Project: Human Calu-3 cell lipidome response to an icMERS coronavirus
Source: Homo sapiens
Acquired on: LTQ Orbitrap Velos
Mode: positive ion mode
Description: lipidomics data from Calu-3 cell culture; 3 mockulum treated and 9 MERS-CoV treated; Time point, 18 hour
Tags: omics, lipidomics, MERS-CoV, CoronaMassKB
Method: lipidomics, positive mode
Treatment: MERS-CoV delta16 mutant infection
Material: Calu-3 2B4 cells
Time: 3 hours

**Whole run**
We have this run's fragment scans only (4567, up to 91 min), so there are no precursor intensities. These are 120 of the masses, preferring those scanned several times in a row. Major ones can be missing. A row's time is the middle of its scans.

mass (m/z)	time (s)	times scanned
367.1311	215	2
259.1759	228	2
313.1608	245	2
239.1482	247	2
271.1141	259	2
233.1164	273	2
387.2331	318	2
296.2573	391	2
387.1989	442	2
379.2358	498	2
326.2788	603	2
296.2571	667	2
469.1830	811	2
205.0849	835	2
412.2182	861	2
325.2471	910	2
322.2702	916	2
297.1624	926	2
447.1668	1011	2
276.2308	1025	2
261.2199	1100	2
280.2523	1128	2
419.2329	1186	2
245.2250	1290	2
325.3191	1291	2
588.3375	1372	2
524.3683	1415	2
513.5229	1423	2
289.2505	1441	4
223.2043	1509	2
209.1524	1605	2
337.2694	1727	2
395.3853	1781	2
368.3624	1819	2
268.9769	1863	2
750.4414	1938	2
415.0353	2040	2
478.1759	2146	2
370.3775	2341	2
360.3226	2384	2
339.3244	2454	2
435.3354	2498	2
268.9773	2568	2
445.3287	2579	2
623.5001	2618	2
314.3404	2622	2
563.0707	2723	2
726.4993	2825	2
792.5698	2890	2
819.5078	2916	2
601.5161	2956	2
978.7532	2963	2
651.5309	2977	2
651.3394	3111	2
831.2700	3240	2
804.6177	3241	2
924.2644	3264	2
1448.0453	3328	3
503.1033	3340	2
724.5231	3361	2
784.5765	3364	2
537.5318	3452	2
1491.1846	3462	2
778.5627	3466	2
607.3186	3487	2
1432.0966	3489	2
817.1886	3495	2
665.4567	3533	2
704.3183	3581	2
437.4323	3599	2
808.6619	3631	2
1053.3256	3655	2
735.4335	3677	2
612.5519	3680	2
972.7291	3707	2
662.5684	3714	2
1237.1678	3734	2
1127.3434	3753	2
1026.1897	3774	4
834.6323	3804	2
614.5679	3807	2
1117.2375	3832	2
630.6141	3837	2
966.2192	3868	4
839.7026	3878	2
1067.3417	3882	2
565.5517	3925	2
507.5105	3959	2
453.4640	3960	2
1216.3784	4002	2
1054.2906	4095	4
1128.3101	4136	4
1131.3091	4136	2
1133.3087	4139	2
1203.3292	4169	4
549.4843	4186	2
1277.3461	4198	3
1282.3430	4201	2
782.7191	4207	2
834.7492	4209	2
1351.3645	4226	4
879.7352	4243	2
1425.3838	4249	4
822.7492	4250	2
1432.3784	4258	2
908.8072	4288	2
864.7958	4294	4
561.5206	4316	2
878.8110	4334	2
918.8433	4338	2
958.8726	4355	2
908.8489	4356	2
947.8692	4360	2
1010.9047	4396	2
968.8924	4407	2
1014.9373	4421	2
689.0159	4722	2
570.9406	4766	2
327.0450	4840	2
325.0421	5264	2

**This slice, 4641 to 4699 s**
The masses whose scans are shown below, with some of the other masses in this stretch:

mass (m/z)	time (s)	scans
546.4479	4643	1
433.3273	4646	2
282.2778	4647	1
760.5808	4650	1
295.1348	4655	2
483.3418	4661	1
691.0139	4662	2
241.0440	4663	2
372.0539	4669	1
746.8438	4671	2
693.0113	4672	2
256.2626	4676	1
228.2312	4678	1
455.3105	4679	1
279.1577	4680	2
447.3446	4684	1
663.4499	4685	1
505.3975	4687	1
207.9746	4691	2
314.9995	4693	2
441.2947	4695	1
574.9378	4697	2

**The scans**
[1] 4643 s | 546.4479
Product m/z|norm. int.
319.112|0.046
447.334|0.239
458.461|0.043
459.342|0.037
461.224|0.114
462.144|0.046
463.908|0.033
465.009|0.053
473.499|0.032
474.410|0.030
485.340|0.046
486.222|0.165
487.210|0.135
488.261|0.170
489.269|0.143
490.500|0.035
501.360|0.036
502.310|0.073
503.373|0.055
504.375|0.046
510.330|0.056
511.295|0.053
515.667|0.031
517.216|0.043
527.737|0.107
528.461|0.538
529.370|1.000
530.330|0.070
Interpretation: Best ion formula, uncertain: C34H60NO4+. This scan alone may not settle the call. Some main peaks are unassigned, so the spectrum may be mixed.

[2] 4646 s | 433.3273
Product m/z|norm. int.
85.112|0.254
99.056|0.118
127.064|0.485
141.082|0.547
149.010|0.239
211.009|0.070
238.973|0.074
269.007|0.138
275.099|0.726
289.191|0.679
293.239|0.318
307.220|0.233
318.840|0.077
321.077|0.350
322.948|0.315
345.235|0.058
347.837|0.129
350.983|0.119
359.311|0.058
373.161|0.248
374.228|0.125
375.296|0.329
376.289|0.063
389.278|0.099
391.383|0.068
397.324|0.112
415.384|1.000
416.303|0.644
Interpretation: Best ion formula, uncertain: C27H45O4+. This scan alone may not settle the call. Some main peaks are unassigned, so the spectrum may be mixed.

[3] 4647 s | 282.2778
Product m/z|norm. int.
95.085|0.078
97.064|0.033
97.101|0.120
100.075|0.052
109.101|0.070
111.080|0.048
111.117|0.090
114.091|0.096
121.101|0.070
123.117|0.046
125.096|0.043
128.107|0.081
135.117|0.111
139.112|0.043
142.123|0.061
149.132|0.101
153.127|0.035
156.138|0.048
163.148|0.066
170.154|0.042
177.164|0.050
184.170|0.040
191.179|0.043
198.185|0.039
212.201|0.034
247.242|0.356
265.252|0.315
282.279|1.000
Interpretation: A weak lead: FA 18:1 amide, C18H35NO, [M+H]+. (p = 0.61).
Peak formulas, by exact mass: 95.085 C7H11+ (C11H25NO lost); 97.064 C6H9O+ (C12H27N lost); 97.101 C7H13+ (C11H23NO lost); 100.075 C5H10NO+ (C13H26 lost); 109.101 C8H13+ (C10H23NO lost); 111.080 C7H11O+ (C11H25N lost); 111.117 C8H15+ (C10H21NO lost); 114.091 C6H12NO+ (C12H24 lost); 121.101 C9H13+; 123.117 C9H15+ (C9H21NO lost); 125.096 C8H13O+ (C10H23N lost); 128.107 C7H14NO+ (C11H22 lost); 135.117 C10H15+; 139.112 C9H15O+ (C9H21N lost); 142.123 C8H16NO+ (C10H20 lost); 149.132 C11H17+; 153.127 C10H17O+ (C8H19N lost); 156.138 C9H18NO+ (C9H18 lost); 170.154 C10H20NO+ (C8H16 lost); 184.170 C11H22NO+ (C7H14 lost); 198.185 C12H24NO+ (C6H12 lost); 212.201 C13H26NO+ (C5H10 lost); 247.242 C18H31+ (H2O + NH3 lost); 265.252 C18H33O+ (NH3 lost); 282.279 precursor

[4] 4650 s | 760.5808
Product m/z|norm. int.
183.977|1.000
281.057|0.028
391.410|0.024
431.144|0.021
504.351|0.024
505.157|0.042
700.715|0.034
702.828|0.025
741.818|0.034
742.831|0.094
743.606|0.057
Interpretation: Best ion formula, uncertain: C42H83NO8P+. (p = 0.82) Likely class: Glycerophospholipids. This scan alone may not settle the call.

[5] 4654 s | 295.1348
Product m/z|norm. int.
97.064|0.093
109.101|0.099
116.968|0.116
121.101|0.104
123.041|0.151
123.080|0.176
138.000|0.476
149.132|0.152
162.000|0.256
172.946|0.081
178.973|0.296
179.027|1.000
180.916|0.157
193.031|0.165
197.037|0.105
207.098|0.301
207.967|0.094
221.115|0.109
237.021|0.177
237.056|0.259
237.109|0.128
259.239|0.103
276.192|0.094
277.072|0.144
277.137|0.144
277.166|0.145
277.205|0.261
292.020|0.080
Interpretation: Small ions: 149.132 C11H17+, 123.080 C8H11O+, 121.101 C9H13+, 109.101 C8H13+.

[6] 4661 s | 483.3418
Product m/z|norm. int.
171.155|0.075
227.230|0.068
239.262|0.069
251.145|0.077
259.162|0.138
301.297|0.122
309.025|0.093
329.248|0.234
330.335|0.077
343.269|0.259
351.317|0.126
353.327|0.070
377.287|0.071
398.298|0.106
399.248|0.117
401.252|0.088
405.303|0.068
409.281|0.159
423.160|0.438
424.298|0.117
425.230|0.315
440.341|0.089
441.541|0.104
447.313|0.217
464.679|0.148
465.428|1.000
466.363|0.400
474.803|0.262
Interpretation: Best ion formula, uncertain: C29H48NaO4+. This ion alone may not settle the call.

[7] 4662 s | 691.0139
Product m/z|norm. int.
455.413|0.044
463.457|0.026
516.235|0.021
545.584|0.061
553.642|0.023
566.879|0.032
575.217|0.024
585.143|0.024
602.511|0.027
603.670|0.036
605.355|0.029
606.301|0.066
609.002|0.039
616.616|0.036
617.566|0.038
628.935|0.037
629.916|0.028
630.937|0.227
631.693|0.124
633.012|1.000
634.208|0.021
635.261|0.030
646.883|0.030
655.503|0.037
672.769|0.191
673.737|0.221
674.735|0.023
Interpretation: Reads as inorganic or metal-containing ion. This scan alone may not settle the call. (p = 0.78)

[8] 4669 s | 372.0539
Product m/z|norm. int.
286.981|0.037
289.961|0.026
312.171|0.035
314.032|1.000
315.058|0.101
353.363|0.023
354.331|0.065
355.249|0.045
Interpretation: Reads as inorganic or metal-containing ion. This scan alone may not settle the call. (p = 0.78)

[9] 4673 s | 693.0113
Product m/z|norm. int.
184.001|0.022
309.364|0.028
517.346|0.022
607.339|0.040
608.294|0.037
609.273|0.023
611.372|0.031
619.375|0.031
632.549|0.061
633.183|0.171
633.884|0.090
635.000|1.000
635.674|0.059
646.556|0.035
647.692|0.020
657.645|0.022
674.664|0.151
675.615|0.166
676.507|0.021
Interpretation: Reads as inorganic or metal-containing ion. This scan alone may not settle the call. (p = 0.78)

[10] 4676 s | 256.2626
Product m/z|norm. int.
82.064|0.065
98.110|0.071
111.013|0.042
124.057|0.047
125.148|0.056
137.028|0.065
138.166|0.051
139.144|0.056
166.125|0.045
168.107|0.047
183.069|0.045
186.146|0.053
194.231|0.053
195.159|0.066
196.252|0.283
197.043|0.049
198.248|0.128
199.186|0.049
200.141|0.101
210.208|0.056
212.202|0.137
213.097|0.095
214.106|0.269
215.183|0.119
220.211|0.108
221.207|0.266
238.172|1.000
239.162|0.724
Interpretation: Best ion formula, uncertain: C16H34NO+. This scan alone may not settle the call. Some main peaks are unassigned, so the spectrum may be mixed.

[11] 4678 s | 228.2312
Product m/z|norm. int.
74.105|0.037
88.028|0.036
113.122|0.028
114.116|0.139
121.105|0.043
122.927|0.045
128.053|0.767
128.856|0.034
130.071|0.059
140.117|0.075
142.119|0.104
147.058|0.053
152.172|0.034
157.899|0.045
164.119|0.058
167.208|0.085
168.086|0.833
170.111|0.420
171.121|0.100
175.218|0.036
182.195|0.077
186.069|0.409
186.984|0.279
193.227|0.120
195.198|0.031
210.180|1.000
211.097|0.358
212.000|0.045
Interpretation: Best ion formula, uncertain: C14H30NO+. This scan alone may not settle the call. Some main peaks are unassigned, so the spectrum may be mixed.

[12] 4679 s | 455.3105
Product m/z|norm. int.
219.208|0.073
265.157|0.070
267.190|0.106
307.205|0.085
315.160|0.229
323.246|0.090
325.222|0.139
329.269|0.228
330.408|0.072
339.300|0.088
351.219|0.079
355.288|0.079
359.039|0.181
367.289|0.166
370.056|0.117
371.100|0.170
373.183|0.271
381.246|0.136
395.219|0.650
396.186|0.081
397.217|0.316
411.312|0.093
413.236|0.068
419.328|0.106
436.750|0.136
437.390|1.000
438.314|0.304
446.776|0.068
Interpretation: Best ion formula, uncertain: C27H44NaO4+. This ion alone may not settle the call.

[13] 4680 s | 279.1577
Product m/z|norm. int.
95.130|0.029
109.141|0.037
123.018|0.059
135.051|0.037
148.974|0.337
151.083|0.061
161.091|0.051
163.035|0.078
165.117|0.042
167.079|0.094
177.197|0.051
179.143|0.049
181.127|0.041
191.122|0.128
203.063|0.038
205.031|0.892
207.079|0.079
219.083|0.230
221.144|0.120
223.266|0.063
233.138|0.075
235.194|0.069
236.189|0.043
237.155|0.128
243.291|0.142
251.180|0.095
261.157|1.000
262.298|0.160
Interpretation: Best ion formula, uncertain: C16H23O4+. This scan alone may not settle the call. Some main peaks are unassigned, so the spectrum may be mixed.

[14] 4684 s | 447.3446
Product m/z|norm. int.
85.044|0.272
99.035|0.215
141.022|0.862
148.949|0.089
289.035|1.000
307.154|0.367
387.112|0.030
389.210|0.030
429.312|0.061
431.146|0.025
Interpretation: Best ion formula, uncertain: C28H47O4+. This scan alone may not settle the call. Some main peaks are unassigned, so the spectrum may be mixed.

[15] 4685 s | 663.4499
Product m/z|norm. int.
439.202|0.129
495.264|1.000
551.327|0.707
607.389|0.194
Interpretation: Tentatively Tris(2,4-di-tert-butylphenyl)phosphate, CC(C)(C)c1ccc(OP(=O)(Oc2ccc(C(C)(C)C)cc2C(C)(C)C)Oc2ccc(C(C)(C)C)cc2C(C)(C)C)c(C(C)(C)C)c1 (C42H63O4P, [M+H]+). (p = 0.54). Likely class: Organic phosphoric acids and derivatives.
Peak formulas, by exact mass: 439.202 C26H32O4P+; 495.264 C30H40O4P+ (C12H24 lost); 551.327 C34H48O4P+ (C8H16 lost); 607.389 C38H56O4P+ (C4H8 lost)
Possible structures for C42H63O4P [M+H]+ (probability): Tris(2,4-di-tert-butylphenyl)phosphate, CC(C)(C)c1ccc(OP(=O)(Oc2ccc(C(C)(C)C)cc2C(C)(C)C)Oc2ccc(C(C)(C)C)cc2C(C)(C)C)c(C(C)(C)C)c1 54%; tris(3,5-ditert-butylphenyl) phosphate, CC(C)(C)c1cc(OP(=O)(Oc2cc(C(C)(C)C)cc(C(C)(C)C)c2)Oc2cc(C(C)(C)C)cc(C(C)(C)C)c2)cc(C(C)(C)C)c1 4%; something else 42%

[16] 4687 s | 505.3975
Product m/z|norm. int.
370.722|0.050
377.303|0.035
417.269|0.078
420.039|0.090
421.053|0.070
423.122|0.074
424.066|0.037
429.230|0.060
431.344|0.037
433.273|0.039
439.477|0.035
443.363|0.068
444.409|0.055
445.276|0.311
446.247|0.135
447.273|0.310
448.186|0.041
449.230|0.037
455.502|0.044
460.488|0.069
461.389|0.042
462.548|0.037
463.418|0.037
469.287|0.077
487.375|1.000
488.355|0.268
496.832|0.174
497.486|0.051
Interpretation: Best ion formula, uncertain: C30H53N2O4+. This scan alone may not settle the call. Some main peaks are unassigned, so the spectrum may be mixed.

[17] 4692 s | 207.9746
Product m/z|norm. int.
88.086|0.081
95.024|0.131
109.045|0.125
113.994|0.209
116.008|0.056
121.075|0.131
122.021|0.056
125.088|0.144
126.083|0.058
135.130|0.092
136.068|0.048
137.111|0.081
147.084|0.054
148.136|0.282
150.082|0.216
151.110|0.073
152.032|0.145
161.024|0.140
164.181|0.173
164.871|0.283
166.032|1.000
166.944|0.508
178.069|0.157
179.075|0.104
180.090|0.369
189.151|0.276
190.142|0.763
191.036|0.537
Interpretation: No annotation.

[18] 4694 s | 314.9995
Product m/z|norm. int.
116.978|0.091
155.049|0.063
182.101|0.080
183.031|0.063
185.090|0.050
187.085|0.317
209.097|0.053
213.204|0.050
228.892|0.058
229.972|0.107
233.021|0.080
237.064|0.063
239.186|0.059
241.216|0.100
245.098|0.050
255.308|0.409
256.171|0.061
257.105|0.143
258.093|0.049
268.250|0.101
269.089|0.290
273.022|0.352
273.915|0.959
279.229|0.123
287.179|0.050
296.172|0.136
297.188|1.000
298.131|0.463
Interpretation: Reads as inorganic or metal-containing ion. This scan alone may not settle the call. (p = 0.78)

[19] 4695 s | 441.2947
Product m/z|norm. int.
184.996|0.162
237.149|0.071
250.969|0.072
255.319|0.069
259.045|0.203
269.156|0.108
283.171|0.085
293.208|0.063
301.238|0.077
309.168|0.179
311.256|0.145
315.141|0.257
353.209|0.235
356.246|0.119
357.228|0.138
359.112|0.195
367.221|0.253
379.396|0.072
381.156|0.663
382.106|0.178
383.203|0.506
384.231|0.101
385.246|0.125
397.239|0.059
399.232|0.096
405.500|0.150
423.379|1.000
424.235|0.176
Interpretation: Best ion formula, uncertain: C26H42NaO4+. This ion alone may not settle the call.

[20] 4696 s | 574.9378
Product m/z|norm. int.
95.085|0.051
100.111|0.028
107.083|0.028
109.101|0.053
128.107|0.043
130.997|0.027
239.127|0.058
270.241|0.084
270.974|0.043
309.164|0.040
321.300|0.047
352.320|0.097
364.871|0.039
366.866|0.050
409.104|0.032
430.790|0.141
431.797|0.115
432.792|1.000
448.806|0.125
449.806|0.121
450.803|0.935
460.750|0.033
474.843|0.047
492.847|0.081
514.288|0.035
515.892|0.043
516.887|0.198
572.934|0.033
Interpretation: Reads as inorganic or metal-containing ion. (p = 0.80)

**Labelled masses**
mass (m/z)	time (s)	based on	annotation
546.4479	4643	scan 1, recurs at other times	tentatively C34H60NO4+ (the spectrum may be mixed) (perhaps background, or a peak's tail)
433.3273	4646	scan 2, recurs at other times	tentatively C27H45O4+ (the spectrum may be mixed) (perhaps background, or a peak's tail)
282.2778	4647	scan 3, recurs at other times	tentatively FA 18:1 amide, C18H35NO [M+H]+, usually a lab contaminant (perhaps background, or a peak's tail)
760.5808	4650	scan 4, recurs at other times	tentatively C42H83NO8P+ (perhaps background, or a peak's tail)
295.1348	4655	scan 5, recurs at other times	no label (perhaps background, or a peak's tail)
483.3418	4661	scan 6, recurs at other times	tentatively C29H48NaO4+ (perhaps background, or a peak's tail)
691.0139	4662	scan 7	probably an inorganic or metal-containing ion
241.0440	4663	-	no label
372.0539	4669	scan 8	probably an inorganic or metal-containing ion
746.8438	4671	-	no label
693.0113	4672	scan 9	probably an inorganic or metal-containing ion
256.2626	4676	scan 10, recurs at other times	tentatively C16H34NO+ (the spectrum may be mixed) (perhaps background, or a peak's tail)
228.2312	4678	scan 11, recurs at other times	tentatively C14H30NO+ (the spectrum may be mixed) (perhaps background, or a peak's tail)
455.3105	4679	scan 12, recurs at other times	tentatively C27H44NaO4+ (perhaps background, or a peak's tail)
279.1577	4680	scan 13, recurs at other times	tentatively C16H23O4+ (the spectrum may be mixed) (perhaps background, or a peak's tail)
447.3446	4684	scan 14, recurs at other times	tentatively C28H47O4+ (the spectrum may be mixed) (perhaps background, or a peak's tail)
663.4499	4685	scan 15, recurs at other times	tentatively Tris(2,4-di-tert-butylphenyl)phosphate, C42H63O4P [M+H]+, usually a lab contaminant (perhaps background, or a peak's tail)
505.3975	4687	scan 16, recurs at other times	tentatively C30H53N2O4+ (the spectrum may be mixed) (perhaps background, or a peak's tail)
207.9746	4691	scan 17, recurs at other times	no label (perhaps background, or a peak's tail)
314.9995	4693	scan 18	probably an inorganic or metal-containing ion
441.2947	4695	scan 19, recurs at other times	tentatively C26H42NaO4+ (perhaps background, or a peak's tail)
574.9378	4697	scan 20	probably an inorganic or metal-containing ion